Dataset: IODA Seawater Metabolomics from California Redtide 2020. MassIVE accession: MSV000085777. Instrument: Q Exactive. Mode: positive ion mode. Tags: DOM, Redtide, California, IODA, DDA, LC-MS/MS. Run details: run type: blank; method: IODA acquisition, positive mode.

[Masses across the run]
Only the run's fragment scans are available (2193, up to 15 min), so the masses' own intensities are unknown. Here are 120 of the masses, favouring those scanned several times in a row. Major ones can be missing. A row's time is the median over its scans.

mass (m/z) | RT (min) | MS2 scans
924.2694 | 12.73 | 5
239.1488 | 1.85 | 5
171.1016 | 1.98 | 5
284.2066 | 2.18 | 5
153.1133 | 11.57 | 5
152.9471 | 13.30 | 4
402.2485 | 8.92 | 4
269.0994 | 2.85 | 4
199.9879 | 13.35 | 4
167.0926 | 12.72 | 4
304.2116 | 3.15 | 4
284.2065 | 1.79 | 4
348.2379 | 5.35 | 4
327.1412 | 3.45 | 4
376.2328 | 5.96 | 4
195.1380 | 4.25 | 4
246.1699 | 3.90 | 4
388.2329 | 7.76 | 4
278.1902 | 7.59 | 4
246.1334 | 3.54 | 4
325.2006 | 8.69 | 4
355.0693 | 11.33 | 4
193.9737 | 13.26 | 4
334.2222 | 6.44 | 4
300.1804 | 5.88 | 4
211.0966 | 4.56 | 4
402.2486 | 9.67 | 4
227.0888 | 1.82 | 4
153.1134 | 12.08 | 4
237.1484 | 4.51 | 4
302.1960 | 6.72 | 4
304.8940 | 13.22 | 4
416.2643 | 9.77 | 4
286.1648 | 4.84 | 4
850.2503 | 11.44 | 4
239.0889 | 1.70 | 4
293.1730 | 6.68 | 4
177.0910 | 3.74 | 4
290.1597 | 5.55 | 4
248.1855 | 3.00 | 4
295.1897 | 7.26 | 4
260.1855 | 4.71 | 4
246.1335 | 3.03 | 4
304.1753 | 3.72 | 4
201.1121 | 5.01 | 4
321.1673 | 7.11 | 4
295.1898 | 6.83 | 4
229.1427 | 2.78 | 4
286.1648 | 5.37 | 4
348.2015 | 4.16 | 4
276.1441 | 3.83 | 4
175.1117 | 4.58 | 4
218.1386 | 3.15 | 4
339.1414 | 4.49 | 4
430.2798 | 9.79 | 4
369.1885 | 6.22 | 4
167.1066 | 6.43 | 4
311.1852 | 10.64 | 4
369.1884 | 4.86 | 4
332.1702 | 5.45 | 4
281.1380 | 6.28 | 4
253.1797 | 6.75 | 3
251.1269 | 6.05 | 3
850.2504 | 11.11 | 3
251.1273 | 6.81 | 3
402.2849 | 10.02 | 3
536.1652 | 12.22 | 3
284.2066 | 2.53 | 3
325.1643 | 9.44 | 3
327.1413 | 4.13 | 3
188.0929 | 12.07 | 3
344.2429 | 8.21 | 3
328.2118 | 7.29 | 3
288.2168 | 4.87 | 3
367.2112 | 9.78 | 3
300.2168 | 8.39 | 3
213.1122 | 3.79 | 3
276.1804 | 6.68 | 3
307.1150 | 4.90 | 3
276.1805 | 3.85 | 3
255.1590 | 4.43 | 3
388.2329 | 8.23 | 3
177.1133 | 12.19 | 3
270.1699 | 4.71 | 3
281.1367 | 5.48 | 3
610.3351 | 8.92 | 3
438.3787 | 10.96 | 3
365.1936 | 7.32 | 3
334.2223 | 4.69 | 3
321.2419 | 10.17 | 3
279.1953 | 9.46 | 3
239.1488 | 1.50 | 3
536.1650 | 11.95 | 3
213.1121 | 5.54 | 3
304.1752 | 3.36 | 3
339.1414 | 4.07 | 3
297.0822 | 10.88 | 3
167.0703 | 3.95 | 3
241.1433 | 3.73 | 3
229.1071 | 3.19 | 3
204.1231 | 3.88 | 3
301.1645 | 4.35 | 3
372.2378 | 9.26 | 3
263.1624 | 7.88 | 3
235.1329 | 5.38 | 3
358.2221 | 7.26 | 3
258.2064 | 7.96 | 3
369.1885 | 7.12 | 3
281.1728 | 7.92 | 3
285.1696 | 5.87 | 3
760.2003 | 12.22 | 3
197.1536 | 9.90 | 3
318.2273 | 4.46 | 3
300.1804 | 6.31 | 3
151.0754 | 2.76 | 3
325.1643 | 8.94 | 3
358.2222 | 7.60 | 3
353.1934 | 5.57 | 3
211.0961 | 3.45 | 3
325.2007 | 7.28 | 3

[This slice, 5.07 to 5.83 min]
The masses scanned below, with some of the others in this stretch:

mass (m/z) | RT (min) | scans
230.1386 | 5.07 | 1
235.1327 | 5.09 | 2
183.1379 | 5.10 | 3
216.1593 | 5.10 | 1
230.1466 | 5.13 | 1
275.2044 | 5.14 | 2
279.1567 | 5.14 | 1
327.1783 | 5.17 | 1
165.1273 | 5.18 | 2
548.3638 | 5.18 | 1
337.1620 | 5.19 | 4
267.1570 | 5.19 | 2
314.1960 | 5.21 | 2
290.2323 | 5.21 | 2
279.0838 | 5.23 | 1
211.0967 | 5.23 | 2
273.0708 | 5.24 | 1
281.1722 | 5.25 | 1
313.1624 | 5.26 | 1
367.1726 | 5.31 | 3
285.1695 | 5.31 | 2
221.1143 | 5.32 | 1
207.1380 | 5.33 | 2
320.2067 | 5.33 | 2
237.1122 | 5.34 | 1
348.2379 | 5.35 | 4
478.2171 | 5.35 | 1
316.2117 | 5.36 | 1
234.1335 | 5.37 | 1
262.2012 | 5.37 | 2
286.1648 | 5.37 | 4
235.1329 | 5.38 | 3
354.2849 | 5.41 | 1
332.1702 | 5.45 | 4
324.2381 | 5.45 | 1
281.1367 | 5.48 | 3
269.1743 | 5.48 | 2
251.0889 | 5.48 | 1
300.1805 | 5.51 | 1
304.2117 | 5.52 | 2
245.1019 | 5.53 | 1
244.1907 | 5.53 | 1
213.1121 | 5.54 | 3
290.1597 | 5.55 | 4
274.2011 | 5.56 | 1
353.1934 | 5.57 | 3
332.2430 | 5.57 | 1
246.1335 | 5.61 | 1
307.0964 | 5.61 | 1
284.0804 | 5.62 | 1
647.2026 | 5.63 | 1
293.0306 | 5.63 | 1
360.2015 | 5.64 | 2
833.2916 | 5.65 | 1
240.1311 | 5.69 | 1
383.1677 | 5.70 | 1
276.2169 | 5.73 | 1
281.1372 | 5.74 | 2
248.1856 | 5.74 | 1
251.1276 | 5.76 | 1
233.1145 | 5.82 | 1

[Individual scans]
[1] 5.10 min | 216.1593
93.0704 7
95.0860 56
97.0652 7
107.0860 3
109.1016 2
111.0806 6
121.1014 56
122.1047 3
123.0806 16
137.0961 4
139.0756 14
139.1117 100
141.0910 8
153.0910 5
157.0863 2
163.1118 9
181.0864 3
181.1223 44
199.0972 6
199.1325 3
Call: Likely formula C11H18O3 ([M+NH4]+, ion C11H22NO3+).
Fragment ions:
- 93.0704: C7H9+
- 95.0860: C7H11+ loss of C4H11NO3
- 97.0652: C6H9O+ loss of C5H13NO2
- 111.0806: C7H11O+ loss of C4H11NO2
- 139.0756: C8H11O2+
- 139.1117: C9H15O+ loss of C2H7NO2
- 141.0910: C8H13O2+ loss of C3H9NO
- 153.0910: C9H13O2+
- 163.1118: C11H15O+ loss of 2 H2O + NH3
- 181.1223: C11H17O2+ loss of H2O + NH3

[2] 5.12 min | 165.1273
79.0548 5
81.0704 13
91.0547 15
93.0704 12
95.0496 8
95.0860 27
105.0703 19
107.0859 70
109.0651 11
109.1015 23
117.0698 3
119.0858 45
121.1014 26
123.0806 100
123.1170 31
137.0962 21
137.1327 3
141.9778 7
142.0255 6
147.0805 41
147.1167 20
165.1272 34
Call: Composition C11H17O+; not identified further. Likely class: Organooxygen compounds.
Fragment ions:
- 79.0548: C6H7+ loss of C5H10O
- 81.0704: C6H9+ loss of C5H8O
- 91.0547: C7H7+ loss of C4H10O
- 93.0704: C7H9+ loss of C4H8O
- 95.0496: C6H7O+ loss of C5H10
- 95.0860: C7H11+ loss of C4H6O
- 105.0703: C8H9+ loss of C3H8O
- 107.0859: C8H11+ loss of C3H6O
- 109.0651: C7H9O+ loss of C4H8
- 109.1015: C8H13+ loss of C3H4O
- 119.0858: C9H11+ loss of C2H6O
- 123.1170: C9H15+ loss of C2H2O
- 147.1167: C11H15+ loss of H2O
- 165.1272: C11H17O+ (precursor)

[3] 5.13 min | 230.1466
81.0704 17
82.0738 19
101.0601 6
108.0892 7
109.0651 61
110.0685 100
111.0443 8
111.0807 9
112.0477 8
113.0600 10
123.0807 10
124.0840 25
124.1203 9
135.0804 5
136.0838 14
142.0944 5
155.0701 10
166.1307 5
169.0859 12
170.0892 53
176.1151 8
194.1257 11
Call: Composition C12H21O4+; not identified further. The selected precursor is its M+1 isotope peak.

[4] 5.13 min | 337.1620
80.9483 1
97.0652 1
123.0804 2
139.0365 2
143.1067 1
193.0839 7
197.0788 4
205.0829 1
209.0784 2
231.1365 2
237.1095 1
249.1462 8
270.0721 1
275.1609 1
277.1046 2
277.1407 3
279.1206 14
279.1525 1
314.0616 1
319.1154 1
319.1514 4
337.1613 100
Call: Likely formula C16H26O6 ([M+Na]+, ion C16H26NaO6+).
Fragment ions:
- 97.0652: C6H9O+
- 139.0365: C5H8NaO3+ loss of C11H18O3
- 143.1067: C8H15O2+ loss of C8H11NaO4
- 193.0839: C9H14NaO3+ loss of C7H12O3
- 197.0788: C8H14NaO4+ loss of C8H12O2
- 205.0829: C10H14NaO3+ loss of C6H12O3
- 209.0784: C9H14NaO4+ loss of C7H12O2
- 231.1365: C13H20NaO2+ loss of C3H6O4
- 237.1095: C11H18NaO4+ loss of C5H8O2
- 249.1462: C13H22NaO3+ loss of C3H4O3
- 275.1609: C15H24NaO3+ loss of CH2O3
- 277.1046: C13H18NaO5+ loss of C3H8O
- 277.1407: C14H22NaO4+ loss of C2H4O2
- 279.1206: C13H20NaO5+ loss of C3H6O
- 319.1514: C16H24NaO5+ loss of H2O
- 337.1613: C16H26NaO6+ (precursor)

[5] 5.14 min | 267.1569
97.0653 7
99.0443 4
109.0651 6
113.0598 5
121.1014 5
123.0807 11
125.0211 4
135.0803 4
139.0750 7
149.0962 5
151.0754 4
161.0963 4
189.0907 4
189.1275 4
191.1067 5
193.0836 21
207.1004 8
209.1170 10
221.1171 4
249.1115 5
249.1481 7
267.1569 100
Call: Tentative composition C13H24NaO4+. The call may need more than this one scan.
Fragment ions:
- 97.0653: C6H9O+ loss of C7H15NaO3
- 99.0443: C5H7O2+ loss of C8H17NaO2
- 109.0651: C7H9O+
- 113.0598: C6H9O2+ loss of C7H15NaO2
- 125.0211: C4H6NaO3+ loss of C9H18O
- 135.0803: C9H11O+
- 139.0750: C8H11O2+
- 149.0962: C10H13O+
- 161.0963: C11H13O+
- 189.1275: C13H17O+
- 193.0836: C9H14NaO3+ loss of C4H10O
- 207.1004: C10H16NaO3+ loss of C3H8O
- 249.1481: C13H22NaO3+ loss of H2O
- 267.1569: C13H24NaO4+ (precursor)

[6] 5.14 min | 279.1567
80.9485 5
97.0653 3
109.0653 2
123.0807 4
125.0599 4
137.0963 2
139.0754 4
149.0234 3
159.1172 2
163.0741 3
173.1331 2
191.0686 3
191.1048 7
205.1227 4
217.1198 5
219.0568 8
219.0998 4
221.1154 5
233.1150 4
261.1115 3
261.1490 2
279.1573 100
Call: Tentative composition C14H24NaO4+.
Fragment ions:
- 97.0653: C6H9O+ loss of C8H15NaO3
- 109.0653: C7H9O+ loss of C7H15NaO3
- 125.0599: C7H9O2+ loss of C7H15NaO2
- 139.0754: C8H11O2+ loss of C6H13NaO2
- 159.1172: C12H15+
- 163.0741: C8H12NaO2+ loss of C6H12O2
- 173.1331: C13H17+
- 191.0686: C9H12NaO3+ loss of C5H12O
- 191.1048: C10H16NaO2+ loss of C4H8O2
- 205.1227: C13H17O2+
- 217.1198: C12H18NaO2+ loss of C2H6O2
- 219.0998: C11H16NaO3+ loss of C3H8O
- 221.1154: C11H18NaO3+ loss of C3H6O
- 233.1150: C12H18NaO3+ loss of C2H6O
- 279.1573: C14H24NaO4+ (precursor)

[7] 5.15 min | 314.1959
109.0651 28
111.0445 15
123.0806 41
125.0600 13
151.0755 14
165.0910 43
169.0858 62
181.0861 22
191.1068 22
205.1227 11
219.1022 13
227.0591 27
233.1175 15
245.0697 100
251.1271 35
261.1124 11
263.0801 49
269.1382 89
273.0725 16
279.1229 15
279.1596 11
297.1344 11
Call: Tentative composition C16H28NO5+.
Fragment ions:
- 109.0651: C7H9O+
- 111.0445: C6H7O2+
- 125.0600: C7H9O2+ loss of C9H19NO3
- 151.0755: C9H11O2+ loss of C7H17NO3
- 165.0910: C10H13O2+ loss of C6H15NO3
- 169.0858: C9H13O3+ loss of C7H15NO2
- 181.0861: C10H13O3+ loss of C6H15NO2
- 205.1227: C13H17O2+
- 219.1022: C13H15O3+
- 233.1175: C14H17O3+
- 251.1271: C14H19O4+
- 269.1382: C14H21O5+ loss of C2H7N
- 279.1596: C16H23O4+ loss of H2O + NH3

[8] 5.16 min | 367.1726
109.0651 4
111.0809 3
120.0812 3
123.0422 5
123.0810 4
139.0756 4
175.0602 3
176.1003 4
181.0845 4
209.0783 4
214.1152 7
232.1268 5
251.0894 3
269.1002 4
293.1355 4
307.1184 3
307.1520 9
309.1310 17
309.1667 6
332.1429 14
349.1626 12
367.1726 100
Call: Precursor loses H2O to 349.1626, C2H4O2 to 307.1520. Low-mass fragments fit 120.0812 C8H10N+. Often a marker: 120.0812 (phenylalanine immonium); isomers are possible.

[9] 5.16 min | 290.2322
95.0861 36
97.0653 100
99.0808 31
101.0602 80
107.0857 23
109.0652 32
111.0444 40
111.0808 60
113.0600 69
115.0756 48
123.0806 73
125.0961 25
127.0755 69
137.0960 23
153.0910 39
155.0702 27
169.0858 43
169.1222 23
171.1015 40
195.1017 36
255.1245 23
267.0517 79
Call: Likely formula C15H28O4 ([M+NH4]+, ion C15H32NO4+).
Fragment ions:
- 95.0861: C7H11+
- 97.0653: C6H9O+
- 99.0808: C6H11O+ loss of C9H21NO3
- 101.0602: C5H9O2+ loss of C10H23NO2
- 107.0857: C8H11+
- 109.0652: C7H9O+
- 111.0444: C6H7O2+
- 111.0808: C7H11O+
- 113.0600: C6H9O2+
- 115.0756: C6H11O2+ loss of C9H21NO2
- 125.0961: C8H13O+
- 127.0755: C7H11O2+
- 153.0910: C9H13O2+
- 155.0702: C8H11O3+

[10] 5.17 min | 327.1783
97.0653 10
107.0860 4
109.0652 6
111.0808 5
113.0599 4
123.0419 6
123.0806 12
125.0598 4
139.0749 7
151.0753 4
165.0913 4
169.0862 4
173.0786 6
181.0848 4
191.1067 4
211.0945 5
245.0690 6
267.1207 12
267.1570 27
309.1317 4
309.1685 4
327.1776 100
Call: Precursor loses H2O to 309.1685, C2H4O2 to 267.1570. Low-mass fragments fit 107.0860 C8H11+. Candidate ion formulas, none certain: C15H28NaO6+ 0.24.

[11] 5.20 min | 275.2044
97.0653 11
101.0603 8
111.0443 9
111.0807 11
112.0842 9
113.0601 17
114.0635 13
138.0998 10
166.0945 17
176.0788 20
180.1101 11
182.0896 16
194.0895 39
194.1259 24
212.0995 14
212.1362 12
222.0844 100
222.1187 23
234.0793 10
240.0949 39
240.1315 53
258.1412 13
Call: Low-mass fragments fit 101.0603 C5H9O2+.

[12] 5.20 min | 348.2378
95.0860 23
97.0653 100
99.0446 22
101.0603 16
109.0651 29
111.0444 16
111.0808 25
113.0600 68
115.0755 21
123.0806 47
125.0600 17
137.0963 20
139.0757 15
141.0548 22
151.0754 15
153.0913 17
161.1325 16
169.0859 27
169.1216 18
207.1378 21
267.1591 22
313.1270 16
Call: Likely formula C17H30O6 ([M+NH4]+, ion C17H34NO6+).
Fragment ions:
- 95.0860: C7H11+
- 97.0653: C6H9O+
- 99.0446: C5H7O2+
- 101.0603: C5H9O2+
- 109.0651: C7H9O+
- 111.0444: C6H7O2+
- 111.0808: C7H11O+
- 113.0600: C6H9O2+
- 115.0755: C6H11O2+
- 125.0600: C7H9O2+
- 139.0757: C8H11O2+
- 141.0548: C7H9O3+
- 151.0754: C9H11O2+
- 153.0913: C9H13O2+
- 161.1325: C12H17+
- 169.0859: C9H13O3+
- 267.1591: C15H23O4+

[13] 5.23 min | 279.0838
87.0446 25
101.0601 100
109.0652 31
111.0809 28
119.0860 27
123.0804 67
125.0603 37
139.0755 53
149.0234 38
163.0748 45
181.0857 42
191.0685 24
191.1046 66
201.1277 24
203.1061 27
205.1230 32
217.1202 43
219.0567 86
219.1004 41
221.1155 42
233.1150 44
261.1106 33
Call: Likely formula C12H16O6 ([M+Na]+, ion C12H16NaO6+).
Fragment ions:
- 87.0446: C4H7O2+ loss of C8H9NaO4
- 101.0601: C5H9O2+ loss of C7H7NaO4
- 109.0652: C7H9O+ loss of C5H7NaO5
- 111.0809: C7H11O+ loss of C5H5NaO5
- 119.0860: C9H11+ loss of C3H5NaO6
- 125.0603: C7H9O2+ loss of C5H7NaO4
- 139.0755: C8H11O2+ loss of C4H5NaO4
- 149.0234: C8H5O3+
- 181.0857: C10H13O3+ loss of C2H3NaO3
- 191.0685: C9H12NaO3+ loss of C3H4O3
- 191.1046: C10H16NaO2+ loss of C2O4

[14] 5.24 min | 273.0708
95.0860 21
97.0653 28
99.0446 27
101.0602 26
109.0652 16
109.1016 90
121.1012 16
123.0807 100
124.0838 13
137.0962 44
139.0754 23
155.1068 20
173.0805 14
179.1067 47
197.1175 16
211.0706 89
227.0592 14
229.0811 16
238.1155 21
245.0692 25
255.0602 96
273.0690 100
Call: Precursor loses H2O to 255.0602, CO2 to 229.0811. Candidate ion formulas, none certain: C12H18O3PS+ 0.10.

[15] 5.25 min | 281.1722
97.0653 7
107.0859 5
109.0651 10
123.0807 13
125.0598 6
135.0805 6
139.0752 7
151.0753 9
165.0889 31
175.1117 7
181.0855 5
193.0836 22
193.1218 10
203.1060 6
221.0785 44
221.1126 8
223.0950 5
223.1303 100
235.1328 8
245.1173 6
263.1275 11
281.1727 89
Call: Tentative composition C14H26NaO4+.
Fragment ions:
- 97.0653: C6H9O+ loss of C8H17NaO3
- 107.0859: C8H11+
- 109.0651: C7H9O+
- 125.0598: C7H9O2+
- 135.0805: C9H11O+
- 139.0752: C8H11O2+
- 151.0753: C9H11O2+
- 165.0889: C8H14NaO2+ loss of C6H12O2
- 175.1117: C12H15O+
- 193.0836: C9H14NaO3+ loss of C5H12O
- 193.1218: C12H17O2+
- 223.0950: C10H16NaO4+ loss of C4H10
- 223.1303: C11H20NaO3+ loss of C3H6O
- 281.1727: C14H26NaO4+ (precursor)

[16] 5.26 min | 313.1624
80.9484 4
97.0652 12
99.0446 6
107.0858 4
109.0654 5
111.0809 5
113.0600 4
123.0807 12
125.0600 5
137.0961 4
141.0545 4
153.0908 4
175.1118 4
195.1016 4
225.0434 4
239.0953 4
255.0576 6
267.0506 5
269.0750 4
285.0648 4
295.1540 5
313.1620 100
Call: Precursor loses H2O to 295.1540. Low-mass fragments fit 109.0654 C7H9O+, 107.0858 C8H11+, 99.0446 C5H7O2+.

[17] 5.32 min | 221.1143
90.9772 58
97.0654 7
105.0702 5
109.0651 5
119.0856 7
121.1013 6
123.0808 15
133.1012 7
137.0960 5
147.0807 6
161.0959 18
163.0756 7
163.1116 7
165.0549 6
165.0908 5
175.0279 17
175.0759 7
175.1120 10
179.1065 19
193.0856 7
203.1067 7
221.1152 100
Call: Tentative composition C11H18NaO3+. A better scan would help confirm this.

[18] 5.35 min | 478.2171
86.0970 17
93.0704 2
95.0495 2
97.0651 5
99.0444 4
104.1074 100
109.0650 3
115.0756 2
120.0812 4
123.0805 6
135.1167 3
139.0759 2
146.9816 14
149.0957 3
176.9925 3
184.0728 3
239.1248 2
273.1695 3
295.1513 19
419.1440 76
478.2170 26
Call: A weak lead: LPC 11:1;O2, C19H38NO9P, [M+Na]+.
Fragment ions:
- 86.0970: C5H12N+
- 97.0651: C6H9O+
- 104.1074: C5H14NO+
- 120.0812: C8H10N+
- 146.9816: C2H5NaO4P+
- 295.1513: C14H24NaO5+ loss of C5H14NO4P
- 419.1440: C16H29NaO9P+ loss of C3H9N
- 478.2170: C19H38NNaO9P+ (precursor)

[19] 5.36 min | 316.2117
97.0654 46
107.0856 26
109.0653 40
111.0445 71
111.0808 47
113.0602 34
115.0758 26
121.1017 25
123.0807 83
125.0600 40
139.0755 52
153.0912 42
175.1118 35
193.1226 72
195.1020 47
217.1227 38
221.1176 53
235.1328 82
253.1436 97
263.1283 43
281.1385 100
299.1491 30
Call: Likely formula C16H26O5 ([M+NH4]+, ion C16H30NO5+).
Fragment ions:
- 97.0654: C6H9O+
- 107.0856: C8H11+
- 109.0653: C7H9O+
- 111.0445: C6H7O2+
- 111.0808: C7H11O+
- 113.0602: C6H9O2+
- 115.0758: C6H11O2+
- 125.0600: C7H9O2+ loss of C9H21NO3
- 139.0755: C8H11O2+ loss of C8H19NO3
- 153.0912: C9H13O2+ loss of C7H17NO3
- 217.1227: C14H17O2+
- 221.1176: C13H17O3+
- 235.1328: C14H19O3+
- 253.1436: C14H21O4+

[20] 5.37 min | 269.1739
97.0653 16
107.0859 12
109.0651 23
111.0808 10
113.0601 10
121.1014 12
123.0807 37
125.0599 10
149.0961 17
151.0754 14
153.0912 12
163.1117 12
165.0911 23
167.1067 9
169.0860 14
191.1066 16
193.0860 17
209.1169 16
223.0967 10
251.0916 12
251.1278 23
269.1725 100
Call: Candidate ion formulas, none certain: C15H25O4+ 0.53. Assuming C15H25O4+: assigned ions: 209.1169 C12H17O3+, 191.1066 C12H15O2+, 169.0860 C9H13O3+, 167.1067 C10H15O2+, 165.0911 C10H13O2+, 163.1117 C11H15O+, 153.0912 C9H13O2+, 151.0754 C9H11O2+, 149.0961 C10H13O+, 125.0599 C7H9O2+, 113.0601 C6H9O2+, 111.0808 C7H11O+, 109.0651 C7H9O+, 107.0859 C8H11+, 97.0653 C6H9O+.

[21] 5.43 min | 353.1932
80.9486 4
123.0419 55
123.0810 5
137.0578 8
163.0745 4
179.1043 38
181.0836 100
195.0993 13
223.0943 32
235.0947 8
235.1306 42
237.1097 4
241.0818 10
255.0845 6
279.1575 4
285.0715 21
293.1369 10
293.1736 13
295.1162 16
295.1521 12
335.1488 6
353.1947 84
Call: Likely formula C17H30O6 ([M+Na]+, ion C17H30NaO6+).
Fragment ions:
- 123.0419: C5H8NaO2+
- 137.0578: C6H10NaO2+
- 163.0745: C8H12NaO2+ loss of C9H18O4
- 179.1043: C9H16NaO2+ loss of C8H14O4
- 181.0836: C8H14NaO3+ loss of C9H16O3
- 195.0993: C9H16NaO3+ loss of C8H14O3
- 223.0943: C10H16NaO4+ loss of C7H14O2
- 235.0947: C11H16NaO4+ loss of C6H14O2
- 235.1306: C12H20NaO3+ loss of C5H10O3
- 237.1097: C11H18NaO4+ loss of C6H12O2
- 255.0845: C10H16NaO6+ loss of C7H14
- 279.1575: C14H24NaO4+ loss of C3H6O2
- 293.1369: C14H22NaO5+ loss of C3H8O
- 293.1736: C15H26NaO4+ loss of C2H4O2
- 295.1162: C13H20NaO6+ loss of C4H10
- 295.1521: C14H24NaO5+ loss of C3H6O
- 353.1947: C17H30NaO6+ (precursor)

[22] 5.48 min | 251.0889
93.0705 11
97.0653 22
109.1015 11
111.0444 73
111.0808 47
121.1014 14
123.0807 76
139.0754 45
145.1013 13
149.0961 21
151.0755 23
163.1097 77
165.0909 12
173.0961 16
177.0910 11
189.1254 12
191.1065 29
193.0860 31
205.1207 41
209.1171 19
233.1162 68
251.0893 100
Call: Tentative composition C11H16NaO5+.
Fragment ions:
- 93.0705: C7H9+ loss of C4H7NaO5
- 97.0653: C6H9O+ loss of C5H7NaO4
- 109.1015: C8H13+ loss of C3H3NaO5
- 111.0444: C6H7O2+ loss of C5H9NaO3
- 111.0808: C7H11O+ loss of C4H5NaO4
- 139.0754: C8H11O2+ loss of C3H5NaO3
- 149.0961: C10H13O+ loss of CH3NaO4
- 151.0755: C9H11O2+ loss of C2H5NaO3
- 163.1097: C9H16NaO+ loss of C2O4
- 165.0909: C10H13O2+ loss of CH3NaO3
- 177.0910: C11H13O2+
- 193.0860: C11H13O3+
- 251.0893: C11H16NaO5+ (precursor)

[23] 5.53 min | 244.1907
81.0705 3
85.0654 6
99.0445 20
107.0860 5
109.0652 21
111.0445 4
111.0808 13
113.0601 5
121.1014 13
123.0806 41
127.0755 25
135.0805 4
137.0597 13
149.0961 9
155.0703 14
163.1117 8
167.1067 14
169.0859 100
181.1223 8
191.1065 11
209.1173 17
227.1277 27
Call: Composition C13H26NO3+; not identified further. Some main peaks are unassigned, so the spectrum may be mixed.

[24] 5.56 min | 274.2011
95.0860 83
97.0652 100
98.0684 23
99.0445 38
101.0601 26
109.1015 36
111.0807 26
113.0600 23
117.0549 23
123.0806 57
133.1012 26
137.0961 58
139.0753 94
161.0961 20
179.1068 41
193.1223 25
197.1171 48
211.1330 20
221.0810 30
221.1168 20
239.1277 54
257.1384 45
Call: Likely formula C14H24O4 ([M+NH4]+, ion C14H28NO4+).
Fragment ions:
- 95.0860: C7H11+ loss of C7H17NO4
- 97.0652: C6H9O+ loss of C8H19NO3
- 99.0445: C5H7O2+ loss of C9H21NO2
- 101.0601: C5H9O2+ loss of C9H19NO2
- 109.1015: C8H13+ loss of C6H15NO4
- 111.0807: C7H11O+ loss of C7H17NO3
- 113.0600: C6H9O2+ loss of C8H19NO2
- 117.0549: C5H9O3+ loss of C9H19NO
- 133.1012: C10H13+
- 139.0753: C8H11O2+
- 161.0961: C11H13O+
- 179.1068: C11H15O2+
- 193.1223: C12H17O2+
- 197.1171: C11H17O3+
- 211.1330: C12H19O3+

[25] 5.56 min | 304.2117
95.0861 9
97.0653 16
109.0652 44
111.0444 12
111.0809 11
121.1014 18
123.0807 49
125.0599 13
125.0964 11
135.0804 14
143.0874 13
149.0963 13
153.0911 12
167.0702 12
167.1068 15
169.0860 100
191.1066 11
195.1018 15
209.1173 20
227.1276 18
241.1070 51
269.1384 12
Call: Low-mass fragments fit 95.0861 C7H11+.

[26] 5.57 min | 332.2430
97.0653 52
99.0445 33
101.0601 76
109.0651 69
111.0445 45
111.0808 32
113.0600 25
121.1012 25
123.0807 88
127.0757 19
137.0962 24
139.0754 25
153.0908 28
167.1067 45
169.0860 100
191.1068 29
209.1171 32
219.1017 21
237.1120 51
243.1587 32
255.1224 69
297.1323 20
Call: Candidate ion formulas, none certain: C17H34NO5+ 0.38.

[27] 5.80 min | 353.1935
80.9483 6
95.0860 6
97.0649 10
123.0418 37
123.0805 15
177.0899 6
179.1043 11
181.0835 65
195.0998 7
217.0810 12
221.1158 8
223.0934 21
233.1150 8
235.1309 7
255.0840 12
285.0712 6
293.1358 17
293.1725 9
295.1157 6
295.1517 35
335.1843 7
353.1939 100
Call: Likely formula C17H30O6 ([M+Na]+, ion C17H30NaO6+).
Fragment ions:
- 95.0860: C7H11+
- 97.0649: C6H9O+
- 123.0418: C5H8NaO2+
- 177.0899: C9H14NaO2+ loss of C8H16O4
- 179.1043: C9H16NaO2+ loss of C8H14O4
- 181.0835: C8H14NaO3+ loss of C9H16O3
- 195.0998: C9H16NaO3+ loss of C8H14O3
- 221.1158: C11H18NaO3+ loss of C6H12O3
- 223.0934: C10H16NaO4+ loss of C7H14O2
- 233.1150: C12H18NaO3+ loss of C5H12O3
- 235.1309: C12H20NaO3+ loss of C5H10O3
- 255.0840: C10H16NaO6+ loss of C7H14
- 293.1358: C14H22NaO5+ loss of C3H8O
- 293.1725: C15H26NaO4+ loss of C2H4O2
- 295.1157: C13H20NaO6+ loss of C4H10
- 295.1517: C14H24NaO5+ loss of C3H6O
- 335.1843: C17H28NaO5+ loss of H2O
- 353.1939: C17H30NaO6+ (precursor)

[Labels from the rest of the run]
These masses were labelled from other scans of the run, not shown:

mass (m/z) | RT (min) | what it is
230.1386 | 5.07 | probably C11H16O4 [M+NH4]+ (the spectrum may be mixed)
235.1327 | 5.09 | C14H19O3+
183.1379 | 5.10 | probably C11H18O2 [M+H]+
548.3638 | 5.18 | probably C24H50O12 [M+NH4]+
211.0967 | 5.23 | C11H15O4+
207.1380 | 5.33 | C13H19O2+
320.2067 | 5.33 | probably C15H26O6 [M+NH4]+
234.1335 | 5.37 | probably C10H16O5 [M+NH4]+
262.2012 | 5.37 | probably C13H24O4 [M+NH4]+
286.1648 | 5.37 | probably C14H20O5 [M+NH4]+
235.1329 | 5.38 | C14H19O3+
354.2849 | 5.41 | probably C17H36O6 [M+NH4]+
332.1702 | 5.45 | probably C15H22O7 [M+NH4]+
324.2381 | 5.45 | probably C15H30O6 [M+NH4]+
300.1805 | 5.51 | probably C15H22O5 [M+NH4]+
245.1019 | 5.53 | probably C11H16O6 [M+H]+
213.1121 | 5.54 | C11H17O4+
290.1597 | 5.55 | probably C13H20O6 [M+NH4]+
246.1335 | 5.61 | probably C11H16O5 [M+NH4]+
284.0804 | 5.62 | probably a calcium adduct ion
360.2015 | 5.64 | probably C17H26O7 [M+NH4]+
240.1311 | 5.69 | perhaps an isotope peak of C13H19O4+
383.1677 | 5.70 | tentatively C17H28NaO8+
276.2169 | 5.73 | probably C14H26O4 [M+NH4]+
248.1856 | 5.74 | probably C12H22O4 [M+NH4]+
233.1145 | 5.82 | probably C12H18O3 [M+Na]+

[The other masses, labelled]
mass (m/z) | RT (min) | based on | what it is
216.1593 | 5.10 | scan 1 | probably C11H18O3 [M+NH4]+
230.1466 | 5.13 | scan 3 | perhaps an isotope peak of C12H21O4+
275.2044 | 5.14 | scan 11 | no label
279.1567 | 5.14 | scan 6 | tentatively C14H24NaO4+
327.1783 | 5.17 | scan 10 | no label
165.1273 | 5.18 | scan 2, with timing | probably [M+H-H2O]+ of the molecule that gives 183.1379 (C11H18O2)
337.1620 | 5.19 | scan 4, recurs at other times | probably C16H26O6 [M+Na]+ (perhaps background, or a peak's tail)
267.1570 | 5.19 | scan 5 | tentatively C13H24NaO4+
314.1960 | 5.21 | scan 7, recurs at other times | tentatively C16H28NO5+ (perhaps background, or a peak's tail)
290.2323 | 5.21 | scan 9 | probably C15H28O4 [M+NH4]+
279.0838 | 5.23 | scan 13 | probably C12H16O6 [M+Na]+
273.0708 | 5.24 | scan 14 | no label
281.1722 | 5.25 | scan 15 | tentatively C14H26NaO4+
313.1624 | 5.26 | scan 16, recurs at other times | no label (perhaps background, or a peak's tail)
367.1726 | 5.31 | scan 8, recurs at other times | no label (perhaps background, or a peak's tail)
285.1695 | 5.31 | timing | probably [M+H-H2O]+ of the molecule that gives 320.2067 (C15H26O6)
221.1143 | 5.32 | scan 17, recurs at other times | tentatively C11H18NaO3+ (perhaps background, or a peak's tail)
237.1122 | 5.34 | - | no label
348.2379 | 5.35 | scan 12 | probably C17H30O6 [M+NH4]+
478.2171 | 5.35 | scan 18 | tentatively LPC 11:1;O2, C19H38NO9P [M+Na]+
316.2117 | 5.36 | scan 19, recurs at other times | probably C16H26O5 [M+NH4]+ (perhaps background, or a peak's tail)
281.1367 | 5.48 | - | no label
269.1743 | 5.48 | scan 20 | no label
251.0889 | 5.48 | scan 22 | tentatively C11H16NaO5+
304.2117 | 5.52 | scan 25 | no label
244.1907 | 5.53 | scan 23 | probably C13H26NO3+ (the spectrum may be mixed)
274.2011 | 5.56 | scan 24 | probably C14H24O4 [M+NH4]+
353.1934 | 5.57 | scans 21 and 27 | probably C17H30O6 [M+Na]+
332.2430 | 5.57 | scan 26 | no label
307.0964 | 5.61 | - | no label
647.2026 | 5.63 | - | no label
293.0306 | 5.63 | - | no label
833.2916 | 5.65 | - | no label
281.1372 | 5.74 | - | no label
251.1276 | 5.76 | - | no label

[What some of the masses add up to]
- At 5.10 min, 2 masses probably come from one molecule, C11H18O2: 183.1379 [M+H]+ and 165.1273 [M+H-H2O]+.
- At 5.33 min, 2 masses probably come from one molecule, C15H26O6: 320.2067 [M+NH4]+ and 285.1695 [M+H-H2O]+.